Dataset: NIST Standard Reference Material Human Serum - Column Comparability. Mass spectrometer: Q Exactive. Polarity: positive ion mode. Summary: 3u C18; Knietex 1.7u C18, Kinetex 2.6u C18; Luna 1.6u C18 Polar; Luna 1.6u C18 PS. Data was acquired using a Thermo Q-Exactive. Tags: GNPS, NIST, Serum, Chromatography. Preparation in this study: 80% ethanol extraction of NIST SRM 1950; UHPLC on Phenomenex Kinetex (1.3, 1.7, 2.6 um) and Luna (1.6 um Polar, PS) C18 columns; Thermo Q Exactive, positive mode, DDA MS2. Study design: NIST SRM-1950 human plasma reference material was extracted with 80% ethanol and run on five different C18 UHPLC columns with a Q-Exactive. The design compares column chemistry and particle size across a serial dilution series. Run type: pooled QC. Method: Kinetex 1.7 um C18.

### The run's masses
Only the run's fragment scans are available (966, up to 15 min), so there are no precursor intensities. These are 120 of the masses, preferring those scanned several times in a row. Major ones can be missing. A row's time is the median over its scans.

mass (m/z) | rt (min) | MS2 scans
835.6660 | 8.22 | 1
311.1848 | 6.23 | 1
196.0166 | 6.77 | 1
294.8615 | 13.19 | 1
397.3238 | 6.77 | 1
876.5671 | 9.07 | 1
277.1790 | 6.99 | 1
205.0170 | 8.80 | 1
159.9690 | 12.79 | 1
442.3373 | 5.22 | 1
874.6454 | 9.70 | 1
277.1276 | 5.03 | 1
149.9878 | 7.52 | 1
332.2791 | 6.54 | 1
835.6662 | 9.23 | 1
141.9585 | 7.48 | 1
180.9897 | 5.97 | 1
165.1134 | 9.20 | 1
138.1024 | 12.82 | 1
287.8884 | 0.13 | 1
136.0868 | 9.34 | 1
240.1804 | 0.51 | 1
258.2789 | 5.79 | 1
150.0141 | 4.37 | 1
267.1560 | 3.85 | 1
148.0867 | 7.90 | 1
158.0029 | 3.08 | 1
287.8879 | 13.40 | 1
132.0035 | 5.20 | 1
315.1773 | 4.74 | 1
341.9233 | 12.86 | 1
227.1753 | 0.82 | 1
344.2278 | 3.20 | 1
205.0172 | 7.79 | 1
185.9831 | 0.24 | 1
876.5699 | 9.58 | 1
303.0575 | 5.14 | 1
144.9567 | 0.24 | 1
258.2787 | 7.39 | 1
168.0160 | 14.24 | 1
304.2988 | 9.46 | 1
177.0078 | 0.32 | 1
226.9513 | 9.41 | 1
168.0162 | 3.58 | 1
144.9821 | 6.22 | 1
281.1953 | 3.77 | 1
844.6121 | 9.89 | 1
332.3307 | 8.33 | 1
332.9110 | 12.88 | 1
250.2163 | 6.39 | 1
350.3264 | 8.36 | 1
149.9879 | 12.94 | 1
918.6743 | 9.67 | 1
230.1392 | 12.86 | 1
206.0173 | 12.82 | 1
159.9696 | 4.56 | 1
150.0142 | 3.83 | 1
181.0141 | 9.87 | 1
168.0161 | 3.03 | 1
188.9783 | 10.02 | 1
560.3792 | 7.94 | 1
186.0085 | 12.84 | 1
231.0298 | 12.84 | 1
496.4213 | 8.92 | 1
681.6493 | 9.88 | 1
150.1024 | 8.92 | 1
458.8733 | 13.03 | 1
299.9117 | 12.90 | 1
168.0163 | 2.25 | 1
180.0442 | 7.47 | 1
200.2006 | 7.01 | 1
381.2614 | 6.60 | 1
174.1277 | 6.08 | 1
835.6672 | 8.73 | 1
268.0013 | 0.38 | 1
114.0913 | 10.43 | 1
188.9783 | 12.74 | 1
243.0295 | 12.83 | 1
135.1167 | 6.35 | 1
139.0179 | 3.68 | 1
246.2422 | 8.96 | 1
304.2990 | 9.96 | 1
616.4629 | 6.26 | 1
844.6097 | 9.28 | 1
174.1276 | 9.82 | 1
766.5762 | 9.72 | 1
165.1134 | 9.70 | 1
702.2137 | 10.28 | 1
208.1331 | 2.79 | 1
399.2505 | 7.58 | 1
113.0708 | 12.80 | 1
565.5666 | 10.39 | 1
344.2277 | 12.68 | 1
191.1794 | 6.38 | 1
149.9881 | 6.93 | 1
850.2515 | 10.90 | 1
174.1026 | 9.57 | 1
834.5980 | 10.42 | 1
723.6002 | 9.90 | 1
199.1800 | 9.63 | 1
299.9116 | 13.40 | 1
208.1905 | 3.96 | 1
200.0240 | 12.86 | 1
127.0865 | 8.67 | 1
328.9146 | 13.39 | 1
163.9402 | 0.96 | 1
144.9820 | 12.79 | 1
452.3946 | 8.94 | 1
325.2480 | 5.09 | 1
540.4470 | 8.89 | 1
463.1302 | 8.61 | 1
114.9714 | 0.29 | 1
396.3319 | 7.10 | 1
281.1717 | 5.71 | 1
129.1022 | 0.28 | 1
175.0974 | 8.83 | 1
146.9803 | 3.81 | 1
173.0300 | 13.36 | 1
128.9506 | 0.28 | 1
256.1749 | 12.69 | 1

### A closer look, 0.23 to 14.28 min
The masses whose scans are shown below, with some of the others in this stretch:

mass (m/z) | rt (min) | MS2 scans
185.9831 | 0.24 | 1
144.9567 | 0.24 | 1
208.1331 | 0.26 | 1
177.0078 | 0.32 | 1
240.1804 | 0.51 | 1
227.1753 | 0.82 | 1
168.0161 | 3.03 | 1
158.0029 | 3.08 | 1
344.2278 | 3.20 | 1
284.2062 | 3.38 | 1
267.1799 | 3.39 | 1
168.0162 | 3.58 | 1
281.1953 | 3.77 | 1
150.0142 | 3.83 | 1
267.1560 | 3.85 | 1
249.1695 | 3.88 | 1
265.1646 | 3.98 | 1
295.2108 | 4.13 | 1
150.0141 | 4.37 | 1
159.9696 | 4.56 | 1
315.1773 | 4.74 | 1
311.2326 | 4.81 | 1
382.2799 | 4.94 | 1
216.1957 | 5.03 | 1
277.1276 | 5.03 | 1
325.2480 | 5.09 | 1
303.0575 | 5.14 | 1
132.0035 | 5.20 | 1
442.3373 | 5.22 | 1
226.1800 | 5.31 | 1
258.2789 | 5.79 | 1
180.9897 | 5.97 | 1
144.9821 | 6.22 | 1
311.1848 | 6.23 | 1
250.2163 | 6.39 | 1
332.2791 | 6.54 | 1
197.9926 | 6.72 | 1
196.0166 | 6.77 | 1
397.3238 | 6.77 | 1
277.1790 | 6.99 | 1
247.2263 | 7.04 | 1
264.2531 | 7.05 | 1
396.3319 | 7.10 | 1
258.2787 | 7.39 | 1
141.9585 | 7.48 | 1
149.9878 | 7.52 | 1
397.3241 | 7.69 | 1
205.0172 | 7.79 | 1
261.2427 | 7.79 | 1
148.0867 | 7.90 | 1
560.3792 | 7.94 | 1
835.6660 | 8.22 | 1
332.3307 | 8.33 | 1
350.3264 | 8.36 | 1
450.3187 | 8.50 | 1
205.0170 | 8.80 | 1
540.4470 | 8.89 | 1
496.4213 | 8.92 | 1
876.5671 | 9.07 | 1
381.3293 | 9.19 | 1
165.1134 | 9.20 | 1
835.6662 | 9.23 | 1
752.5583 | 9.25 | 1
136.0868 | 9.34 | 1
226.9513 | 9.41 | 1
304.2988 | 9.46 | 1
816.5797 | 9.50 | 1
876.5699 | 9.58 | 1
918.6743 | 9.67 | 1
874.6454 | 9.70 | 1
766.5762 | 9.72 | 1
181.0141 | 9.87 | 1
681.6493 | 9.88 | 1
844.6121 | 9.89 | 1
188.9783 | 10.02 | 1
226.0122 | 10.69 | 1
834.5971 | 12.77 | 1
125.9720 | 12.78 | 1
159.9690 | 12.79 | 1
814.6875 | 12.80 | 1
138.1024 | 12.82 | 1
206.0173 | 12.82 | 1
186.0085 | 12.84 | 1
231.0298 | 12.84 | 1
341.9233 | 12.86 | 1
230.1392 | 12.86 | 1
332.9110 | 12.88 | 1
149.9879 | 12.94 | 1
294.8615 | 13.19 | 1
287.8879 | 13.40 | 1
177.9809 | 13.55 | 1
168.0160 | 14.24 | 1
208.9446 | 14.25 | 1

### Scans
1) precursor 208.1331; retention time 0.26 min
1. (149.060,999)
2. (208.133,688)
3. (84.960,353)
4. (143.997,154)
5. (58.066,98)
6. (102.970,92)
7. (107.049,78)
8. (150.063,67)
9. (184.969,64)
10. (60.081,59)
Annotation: Ion formula C12H18NO2+; adduct and structure open.
Assigned peaks:
58.066: C3H8N+
60.081: C3H10N+
107.049: C7H7O+
149.060: C9H9O2+ (loss of C3H9N)
208.133: C12H18NO2+ precursor

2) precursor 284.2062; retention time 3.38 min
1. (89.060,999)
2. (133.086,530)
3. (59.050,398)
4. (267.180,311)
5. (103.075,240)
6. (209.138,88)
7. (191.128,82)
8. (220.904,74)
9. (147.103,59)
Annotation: C12H30NO6+; most likely C12H26O6 as [M+NH4]+. No structure assigned.
Chance of each structure for C12H26O6 [M+NH4]+:
CC(CO)OCC(C)OCCOCCOCCO (in silico): 0.05
CC(O)COC(C)COCCOCCOCCO (in silico): 0.05
COCCOCCOCCOCCOC(C)CO: 0.03
something else: 0.87
Assigned peaks:
59.050: C3H7O+
89.060: C4H9O2+
103.075: C5H11O2+
133.086: C6H13O3+
191.128: C9H19O4+
209.138: C9H21O5+ (loss of C3H9NO)
267.180: C12H27O6+ (loss of NH3)

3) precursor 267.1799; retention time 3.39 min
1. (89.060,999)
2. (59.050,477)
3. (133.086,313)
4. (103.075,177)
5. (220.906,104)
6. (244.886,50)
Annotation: Comes out with scan 2, and together they fit one molecule, C12H26O6, as [M+NH4]+ there and [M+H]+ here. The ion is then C12H27O6+.
Chance of each structure for C12H26O6 [M+H]+:
CC(O)COCCOCCOCCOCC(C)O: 0.08
CC(CO)OCCOCCOCCOC(C)CO: 0.05
OCCCOCCOCCOCCOCCCO: 0.05
CC(CO)OCC(C)OCCOCCOCCO (in silico): 0.04
CC(O)COC(C)COCCOCCOCCO (in silico): 0.03
something else: 0.75
Assigned peaks:
59.050: C3H7O+
89.060: C4H9O2+
103.075: C5H11O2+
133.086: C6H13O3+

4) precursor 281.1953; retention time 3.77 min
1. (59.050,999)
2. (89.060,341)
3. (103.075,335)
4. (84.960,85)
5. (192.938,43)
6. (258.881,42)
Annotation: C13H29O6+; most likely C13H28O6 as [M+H]+. No structure assigned. Class: Organooxygen compounds.
Assigned peaks:
59.050: C3H7O+
89.060: C4H9O2+
103.075: C5H11O2+

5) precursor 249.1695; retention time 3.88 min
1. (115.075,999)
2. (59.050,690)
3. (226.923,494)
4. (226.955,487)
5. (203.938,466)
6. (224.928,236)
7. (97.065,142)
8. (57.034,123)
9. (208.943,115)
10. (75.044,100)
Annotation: Best ion formula, uncertain: C12H25O5+. This ion alone may not settle the call.
Assigned peaks:
57.034: C3H5O+
59.050: C3H7O+
75.044: C3H7O2+
97.065: C6H9O+
115.075: C6H11O2+

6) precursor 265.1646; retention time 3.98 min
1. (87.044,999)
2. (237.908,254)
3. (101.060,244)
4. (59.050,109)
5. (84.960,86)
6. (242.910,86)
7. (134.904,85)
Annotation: C12H25O6+; most likely C12H24O6 as [M+H]+. No structure assigned.
Chance of each structure for C12H24O6 [M+H]+:
18-Crown-6, C1COCCOCCOCCOCCOCCO1: 0.41
2-[2-[2-(2-ethoxyethoxy)ethoxy]ethoxy]ethyl acetate, CCOCCOCCOCCOCCOC(C)=O (in silico): 0.05
something else: 0.54
Assigned peaks:
59.050: C3H7O+
87.044: C4H7O2+
101.060: C5H9O2+

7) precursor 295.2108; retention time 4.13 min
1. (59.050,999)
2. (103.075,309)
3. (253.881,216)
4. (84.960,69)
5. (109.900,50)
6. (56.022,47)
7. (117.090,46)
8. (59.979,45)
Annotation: C14H31O6+; most likely C14H30O6 as [M+H]+. No structure assigned. Class: Organooxygen compounds. A better scan would help confirm this.
Chance of each structure for C14H30O6 [M+H]+:
COCCOCCCOCCCOCCOCCOC (in silico): 0.07
CC(O)COCC(C)OCCOC(C)COCC(C)O: 0.05
CC(O)COC(C)COCCOCC(C)OCC(C)O: 0.04
OCCCOCCCOCCCOCCOCCCO (in silico): 0.03
something else: 0.81
Assigned peaks:
59.050: C3H7O+
103.075: C5H11O2+

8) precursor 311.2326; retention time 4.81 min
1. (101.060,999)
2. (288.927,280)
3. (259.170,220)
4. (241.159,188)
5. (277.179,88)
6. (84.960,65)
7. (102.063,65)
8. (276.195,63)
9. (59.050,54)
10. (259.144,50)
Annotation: C17H31N2O3+; most likely C17H30N2O3 as [M+H]+. No structure assigned.
Assigned peaks:
59.050: C3H7O+
101.060: C5H9O2+
276.195: C17H26NO2+ (loss of H2O + NH3)

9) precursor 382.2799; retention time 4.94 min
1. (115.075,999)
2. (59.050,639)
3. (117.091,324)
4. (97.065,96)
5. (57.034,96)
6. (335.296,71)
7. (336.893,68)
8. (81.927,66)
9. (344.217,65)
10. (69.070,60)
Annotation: C18H40NO7+; most likely C18H36O7 as [M+NH4]+. No structure assigned.
Assigned peaks:
57.034: C3H5O+
59.050: C3H7O+
69.070: C5H9+
97.065: C6H9O+
115.075: C6H11O2+
117.091: C6H13O2+

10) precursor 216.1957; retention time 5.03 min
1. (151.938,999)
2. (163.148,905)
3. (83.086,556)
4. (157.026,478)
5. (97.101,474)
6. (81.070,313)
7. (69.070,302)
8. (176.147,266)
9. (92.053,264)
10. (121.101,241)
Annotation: Ion formula C12H26NO2+; adduct and structure open.
Assigned peaks:
69.070: C5H9+
81.070: C6H9+
83.086: C6H11+
97.101: C7H13+
121.101: C9H13+
163.148: C12H19+ (loss of 2 H2O + NH3)

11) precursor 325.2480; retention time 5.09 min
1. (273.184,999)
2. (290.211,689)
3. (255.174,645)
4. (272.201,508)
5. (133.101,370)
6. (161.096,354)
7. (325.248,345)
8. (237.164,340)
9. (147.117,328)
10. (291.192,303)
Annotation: Best ion formula, uncertain: C18H33N2O3+. This spectrum alone may not be enough to confirm it.
Assigned peaks:
133.101: C10H13+
147.117: C11H15+
161.096: C11H13O+
272.201: C18H26NO+ (loss of 2 H2O + NH3)
290.211: C18H28NO2+ (loss of H2O + NH3)
325.248: C18H33N2O3+ precursor

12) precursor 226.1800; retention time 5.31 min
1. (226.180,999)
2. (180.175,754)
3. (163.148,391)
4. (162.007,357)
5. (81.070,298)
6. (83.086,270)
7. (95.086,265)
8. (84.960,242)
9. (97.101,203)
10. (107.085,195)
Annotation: Ion formula C13H24NO2+; adduct and structure open.
Chance of each structure:
13-amino-13-oxotridecanoic acid, NC(=O)CCCCCCCCCCCC(=O)O as [M+H-H2O]+ (in silico): 0.07
12-cyanododecanoic acid, N#CCCCCCCCCCCCC(=O)O as [M+H]+: 0.04
something else: 0.89
Assigned peaks:
81.070: C6H9+
83.086: C6H11+
95.086: C7H11+
97.101: C7H13+
107.085: C8H11+
163.148: C12H19+ (loss of CH5NO2)
180.175: C12H22N+ (loss of CH2O2)
226.180: C13H24NO2+ precursor

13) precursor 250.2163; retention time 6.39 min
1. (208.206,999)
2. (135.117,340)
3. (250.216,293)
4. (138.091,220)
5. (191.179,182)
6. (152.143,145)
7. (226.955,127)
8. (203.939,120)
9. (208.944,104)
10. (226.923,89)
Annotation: Ion formula C16H28NO+; adduct and structure open.
Assigned peaks:
135.117: C10H15+
138.091: C8H12NO+
152.143: C10H18N+ (loss of C6H10O)
191.179: C14H23+ (loss of C2H5NO)
208.206: C14H26N+ (loss of C2H2O)
250.216: C16H28NO+ precursor

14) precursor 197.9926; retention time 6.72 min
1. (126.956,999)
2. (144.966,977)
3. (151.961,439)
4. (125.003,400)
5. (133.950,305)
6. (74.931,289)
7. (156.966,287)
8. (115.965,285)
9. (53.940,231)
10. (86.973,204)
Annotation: Reads as inorganic or metal-containing ion.

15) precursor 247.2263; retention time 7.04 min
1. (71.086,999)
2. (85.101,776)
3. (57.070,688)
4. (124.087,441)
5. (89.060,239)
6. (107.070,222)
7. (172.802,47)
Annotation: Tentatively 2-(2-decoxyethoxy)ethanol, CCCCCCCCCCOCCOCCO or a related isomer (C14H30O3, [M+H]+). Class: Organooxygen compounds.
Assigned peaks:
57.070: C4H9+
71.086: C5H11+
85.101: C6H13+
107.070: C4H11O3+

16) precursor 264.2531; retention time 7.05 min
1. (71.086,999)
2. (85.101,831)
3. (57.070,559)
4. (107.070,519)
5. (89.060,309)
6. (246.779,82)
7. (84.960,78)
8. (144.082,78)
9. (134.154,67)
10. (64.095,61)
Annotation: Comes out with scan 15, and together they fit one molecule, C14H30O3, as [M+H]+ there and [M+NH4]+ here. That would make the ion C14H34NO3+.
Chance of each structure for C14H30O3 [M+NH4]+:
2-(2-decoxyethoxy)ethanol, CCCCCCCCCCOCCOCCO: 0.13
2-[2-(7-methylnonoxy)ethoxy]ethanol, CCC(C)CCCCCCOCCOCCO: 0.10
2-[2-(8-methylnonoxy)ethoxy]ethanol, CC(C)CCCCCCCOCCOCCO: 0.05
2-[2-(3-methylnonoxy)ethoxy]ethanol, CCCCCCC(C)CCOCCOCCO: 0.03
CC(C)CCCC(C)CCOCCOCCO (in silico): 0.03
something else: 0.66
Assigned peaks:
57.070: C4H9+
71.086: C5H11+
85.101: C6H13+
107.070: C4H11O3+

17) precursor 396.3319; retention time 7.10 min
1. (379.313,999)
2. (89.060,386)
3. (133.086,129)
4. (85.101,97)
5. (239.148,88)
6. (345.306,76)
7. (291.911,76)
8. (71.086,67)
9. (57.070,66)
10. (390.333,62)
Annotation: C20H46NO6+; most likely C20H42O6 as [M+NH4]+. No structure assigned. Some main peaks are unassigned, so the spectrum may be mixed.

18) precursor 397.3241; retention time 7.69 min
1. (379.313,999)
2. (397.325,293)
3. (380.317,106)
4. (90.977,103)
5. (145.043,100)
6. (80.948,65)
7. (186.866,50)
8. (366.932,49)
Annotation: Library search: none. Formula candidates: C23H45N2OS+ 0.37. Neutral losses: H2O to 379.313.

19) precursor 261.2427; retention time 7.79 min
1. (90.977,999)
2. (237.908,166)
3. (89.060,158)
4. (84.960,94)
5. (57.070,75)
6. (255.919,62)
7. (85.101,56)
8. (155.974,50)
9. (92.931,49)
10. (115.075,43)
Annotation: Best ion formula, uncertain: C15H33O3+. Some main peaks are unassigned, so the spectrum may be mixed.

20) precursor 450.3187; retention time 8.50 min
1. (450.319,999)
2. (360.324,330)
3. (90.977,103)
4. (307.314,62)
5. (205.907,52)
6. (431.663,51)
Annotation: Ion formula C24H45NNaO5+; adduct and structure open. This ion alone may not settle the call.

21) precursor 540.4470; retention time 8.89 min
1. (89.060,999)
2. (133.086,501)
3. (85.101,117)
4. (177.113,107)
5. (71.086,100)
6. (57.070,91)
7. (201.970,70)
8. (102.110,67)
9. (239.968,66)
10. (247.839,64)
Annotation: C28H62NO8+; most likely C28H58O8 as [M+NH4]+. No structure assigned. Class: Organooxygen compounds.
Chance of each structure for C28H58O8 [M+NH4]+:
CCCCCCCCCCCCCCOCCOCCOCCOCCOCCOCCOCCO: 0.38
CCCCCCCCCCCCC(C)OCCOCCOCCOCCOCCOCCOCCO (in silico): 0.08
something else: 0.54
Assigned peaks:
57.070: C4H9+
71.086: C5H11+
85.101: C6H13+

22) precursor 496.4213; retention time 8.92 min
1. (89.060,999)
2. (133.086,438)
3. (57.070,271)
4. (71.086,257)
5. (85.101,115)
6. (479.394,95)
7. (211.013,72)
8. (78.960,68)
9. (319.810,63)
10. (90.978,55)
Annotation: Tentatively 3,6,9,12,15,18-Hexaoxadotriacontan-1-ol, CCCCCCCCCCCCCCOCCOCCOCCOCCOCCOCCO or a related isomer (C26H54O7, [M+NH4]+). Class: Organooxygen compounds.
Assigned peaks:
57.070: C4H9+
71.086: C5H11+
85.101: C6H13+
479.394: C26H55O7+ (loss of NH3)

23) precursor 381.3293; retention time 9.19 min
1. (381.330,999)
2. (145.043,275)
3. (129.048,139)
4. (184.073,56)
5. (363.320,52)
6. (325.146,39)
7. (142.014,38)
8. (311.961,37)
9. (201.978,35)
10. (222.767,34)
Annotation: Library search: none. No confident formula. Neutral losses: H2O to 363.320.

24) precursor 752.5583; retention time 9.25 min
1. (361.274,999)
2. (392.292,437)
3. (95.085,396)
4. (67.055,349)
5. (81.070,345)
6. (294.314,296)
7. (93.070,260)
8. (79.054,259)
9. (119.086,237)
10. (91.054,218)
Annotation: C43H78NO7P, [M+H]+: PE O-38:5 or an isomer (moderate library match). Sum composition; the individual chains are not resolved. Class: ether phosphatidylethanolamine.
Assigned peaks:
91.054: C7H7+
93.070: C7H9+
95.085: C7H11+
119.086: C9H11+
361.274: C23H37O3+
392.292: C20H43NO4P+

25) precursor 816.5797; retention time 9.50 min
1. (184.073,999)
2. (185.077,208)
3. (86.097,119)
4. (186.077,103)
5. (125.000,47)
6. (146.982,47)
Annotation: Best ion formula, uncertain: C44H83NO10P+. Class: Glycerophospholipids.
Assigned peaks:
86.097: C5H12N+
125.000: C2H6O4P+
184.073: C5H15NO4P+

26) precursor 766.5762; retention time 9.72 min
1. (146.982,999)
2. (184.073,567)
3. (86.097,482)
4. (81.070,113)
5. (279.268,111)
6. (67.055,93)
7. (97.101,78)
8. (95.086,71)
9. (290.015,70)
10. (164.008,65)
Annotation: Ion formula C44H81NO7P+; adduct and structure open. A better scan would help confirm this.
Assigned peaks:
67.055: C5H7+
81.070: C6H9+
86.097: C5H12N+
95.086: C7H11+
97.101: C7H13+
184.073: C5H15NO4P+
279.268: C19H35O+

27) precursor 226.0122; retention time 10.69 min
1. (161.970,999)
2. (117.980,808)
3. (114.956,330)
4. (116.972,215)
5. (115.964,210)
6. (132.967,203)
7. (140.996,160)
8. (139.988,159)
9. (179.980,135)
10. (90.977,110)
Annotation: Reads as inorganic or metal-containing ion.

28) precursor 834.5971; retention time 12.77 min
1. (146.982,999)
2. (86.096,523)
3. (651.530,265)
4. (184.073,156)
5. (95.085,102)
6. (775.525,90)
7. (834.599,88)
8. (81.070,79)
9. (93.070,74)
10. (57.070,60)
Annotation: C46H86NNaO8P+; most likely C46H86NO8P as [M+Na]+. No structure assigned. Class: Glycerophospholipids.
Assigned peaks:
57.070: C4H9+
81.070: C6H9+
86.096: C5H12N+
93.070: C7H9+
95.085: C7H11+
146.982: C2H5NaO4P+
775.525: C43H77NaO8P+ (loss of C3H9N)
834.599: C46H86NNaO8P+ precursor

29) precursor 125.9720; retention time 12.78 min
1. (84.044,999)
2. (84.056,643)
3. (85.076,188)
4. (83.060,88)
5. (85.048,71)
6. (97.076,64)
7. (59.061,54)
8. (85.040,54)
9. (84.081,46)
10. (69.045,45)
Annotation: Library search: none. No confident formula.

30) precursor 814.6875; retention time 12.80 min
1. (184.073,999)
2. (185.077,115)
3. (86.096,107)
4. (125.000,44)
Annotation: Lipid SM 42:2;O2 (C47H93N2O6P, [M+H]+); chains and positions are not fixed. What was isolated is the M+1 isotope of that ion.

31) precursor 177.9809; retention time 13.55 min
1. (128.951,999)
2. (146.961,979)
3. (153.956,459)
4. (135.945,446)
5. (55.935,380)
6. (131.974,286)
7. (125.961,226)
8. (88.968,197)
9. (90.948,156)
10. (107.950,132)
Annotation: Reads as inorganic or metal-containing ion.

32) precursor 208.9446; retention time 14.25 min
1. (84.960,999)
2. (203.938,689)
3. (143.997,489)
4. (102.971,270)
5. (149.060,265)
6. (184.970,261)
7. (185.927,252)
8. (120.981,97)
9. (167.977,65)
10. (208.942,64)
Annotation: Reads as inorganic or metal-containing ion.

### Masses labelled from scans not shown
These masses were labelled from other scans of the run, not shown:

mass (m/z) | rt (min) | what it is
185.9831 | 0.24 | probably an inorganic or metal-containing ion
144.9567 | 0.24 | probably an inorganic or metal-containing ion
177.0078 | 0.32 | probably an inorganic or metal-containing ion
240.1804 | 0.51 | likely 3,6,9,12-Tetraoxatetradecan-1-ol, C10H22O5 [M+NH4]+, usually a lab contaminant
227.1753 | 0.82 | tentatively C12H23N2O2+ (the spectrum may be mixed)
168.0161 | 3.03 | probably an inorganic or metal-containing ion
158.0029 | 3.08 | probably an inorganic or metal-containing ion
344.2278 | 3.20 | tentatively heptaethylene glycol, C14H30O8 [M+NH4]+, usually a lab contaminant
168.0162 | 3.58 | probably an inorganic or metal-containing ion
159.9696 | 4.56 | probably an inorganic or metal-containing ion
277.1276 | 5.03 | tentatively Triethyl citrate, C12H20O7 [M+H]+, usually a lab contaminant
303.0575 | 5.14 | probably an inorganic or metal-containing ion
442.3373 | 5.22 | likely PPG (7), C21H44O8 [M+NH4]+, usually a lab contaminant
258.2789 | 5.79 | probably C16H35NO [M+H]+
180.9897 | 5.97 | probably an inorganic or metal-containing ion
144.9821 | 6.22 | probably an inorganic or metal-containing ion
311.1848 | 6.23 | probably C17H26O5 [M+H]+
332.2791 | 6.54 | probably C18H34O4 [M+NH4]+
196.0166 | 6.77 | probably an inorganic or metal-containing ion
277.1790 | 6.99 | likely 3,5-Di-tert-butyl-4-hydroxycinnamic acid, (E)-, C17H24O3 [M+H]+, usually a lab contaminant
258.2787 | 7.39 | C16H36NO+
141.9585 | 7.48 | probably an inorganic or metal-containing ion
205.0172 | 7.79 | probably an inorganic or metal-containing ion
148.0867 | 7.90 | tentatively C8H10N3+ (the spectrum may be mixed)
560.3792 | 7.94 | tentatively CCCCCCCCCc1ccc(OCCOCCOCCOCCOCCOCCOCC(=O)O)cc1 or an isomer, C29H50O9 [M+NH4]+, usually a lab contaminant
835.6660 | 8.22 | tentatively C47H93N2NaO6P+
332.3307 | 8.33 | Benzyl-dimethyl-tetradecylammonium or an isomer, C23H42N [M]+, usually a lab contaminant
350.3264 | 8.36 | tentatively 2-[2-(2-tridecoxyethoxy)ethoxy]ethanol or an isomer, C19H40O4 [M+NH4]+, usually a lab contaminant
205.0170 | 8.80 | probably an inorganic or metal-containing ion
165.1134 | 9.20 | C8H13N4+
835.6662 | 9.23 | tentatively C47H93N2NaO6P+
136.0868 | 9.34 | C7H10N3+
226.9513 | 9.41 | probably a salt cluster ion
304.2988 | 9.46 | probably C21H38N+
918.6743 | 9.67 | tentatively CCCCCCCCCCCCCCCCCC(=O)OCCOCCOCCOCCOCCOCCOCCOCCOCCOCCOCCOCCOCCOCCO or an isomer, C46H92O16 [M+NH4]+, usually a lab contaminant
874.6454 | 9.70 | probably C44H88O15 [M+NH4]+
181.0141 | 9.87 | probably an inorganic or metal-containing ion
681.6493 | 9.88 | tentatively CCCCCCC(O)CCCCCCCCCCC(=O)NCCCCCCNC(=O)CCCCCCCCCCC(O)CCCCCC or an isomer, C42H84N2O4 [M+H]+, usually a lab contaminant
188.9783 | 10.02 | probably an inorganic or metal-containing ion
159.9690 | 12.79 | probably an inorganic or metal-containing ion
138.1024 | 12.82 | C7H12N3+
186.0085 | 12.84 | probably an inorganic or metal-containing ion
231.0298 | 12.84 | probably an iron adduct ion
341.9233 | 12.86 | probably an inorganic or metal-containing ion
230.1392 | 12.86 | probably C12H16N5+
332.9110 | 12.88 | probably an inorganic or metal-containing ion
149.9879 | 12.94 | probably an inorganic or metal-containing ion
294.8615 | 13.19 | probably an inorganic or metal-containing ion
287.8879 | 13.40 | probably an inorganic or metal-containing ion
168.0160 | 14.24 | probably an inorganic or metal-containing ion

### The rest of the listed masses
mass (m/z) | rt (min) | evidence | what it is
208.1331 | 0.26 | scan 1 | C12H18NO2+
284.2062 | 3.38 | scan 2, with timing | probably [M+NH4]+ of the molecule that gives 267.1799 (C12H26O6)
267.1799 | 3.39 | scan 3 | probably C12H26O6 [M+H]+
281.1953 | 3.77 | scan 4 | probably C13H28O6 [M+H]+
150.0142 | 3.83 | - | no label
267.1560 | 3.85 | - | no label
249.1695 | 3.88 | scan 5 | tentatively C12H25O5+
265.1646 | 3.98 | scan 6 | probably C12H24O6 [M+H]+
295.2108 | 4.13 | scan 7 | probably C14H30O6 [M+H]+
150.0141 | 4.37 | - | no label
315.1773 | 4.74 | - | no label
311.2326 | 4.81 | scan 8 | probably C17H30N2O3 [M+H]+
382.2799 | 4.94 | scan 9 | probably C18H36O7 [M+NH4]+
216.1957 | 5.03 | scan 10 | C12H26NO2+
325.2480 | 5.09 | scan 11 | tentatively C18H33N2O3+
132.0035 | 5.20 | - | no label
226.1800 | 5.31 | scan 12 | C13H24NO2+
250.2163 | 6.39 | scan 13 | C16H28NO+
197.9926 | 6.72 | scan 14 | probably an inorganic or metal-containing ion
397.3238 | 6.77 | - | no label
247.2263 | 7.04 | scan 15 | tentatively 2-(2-decoxyethoxy)ethanol or an isomer, C14H30O3 [M+H]+, usually a lab contaminant
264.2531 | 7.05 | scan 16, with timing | probably [M+NH4]+ of the molecule that gives 247.2263 (tentatively 2-(2-decoxyethoxy)ethanol or an isomer), usually a lab contaminant
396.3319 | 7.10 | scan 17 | probably C20H42O6 [M+NH4]+ (the spectrum may be mixed)
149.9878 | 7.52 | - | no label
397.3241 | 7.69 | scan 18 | no label
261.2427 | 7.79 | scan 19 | tentatively C15H33O3+ (the spectrum may be mixed)
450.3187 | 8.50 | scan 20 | probably C24H45NNaO5+
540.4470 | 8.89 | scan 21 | probably C28H58O8 [M+NH4]+
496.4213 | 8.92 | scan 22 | tentatively 3,6,9,12,15,18-Hexaoxadotriacontan-1-ol or an isomer, C26H54O7 [M+NH4]+, usually a lab contaminant
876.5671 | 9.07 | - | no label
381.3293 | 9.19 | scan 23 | no label
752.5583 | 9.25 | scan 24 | tentatively PE O-38:5 or an isomer, C43H78NO7P [M+H]+
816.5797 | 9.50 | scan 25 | tentatively C44H83NO10P+
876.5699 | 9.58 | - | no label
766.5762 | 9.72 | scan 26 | probably C44H81NO7P+
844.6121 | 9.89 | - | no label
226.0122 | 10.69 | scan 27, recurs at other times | probably an inorganic or metal-containing ion (perhaps background, or a peak's tail)
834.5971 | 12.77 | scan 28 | probably C46H86NO8P [M+Na]+
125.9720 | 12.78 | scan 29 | no label
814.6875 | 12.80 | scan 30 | perhaps an isotope peak of C47H94N2O6P+
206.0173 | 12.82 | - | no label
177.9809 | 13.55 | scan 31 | probably an inorganic or metal-containing ion
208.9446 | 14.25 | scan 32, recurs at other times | probably an inorganic or metal-containing ion (perhaps background, or a peak's tail)

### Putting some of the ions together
- At 3.39 min, 2 masses probably come from one molecule, C12H26O6: 267.1799 [M+H]+ and 284.2062 [M+NH4]+.
- At 7.04 min, 2 masses probably come from one molecule, tentatively 2-(2-decoxyethoxy)ethanol or an isomer (C14H30O3), usually a lab contaminant: 247.2263 [M+H]+ and 264.2531 [M+NH4]+.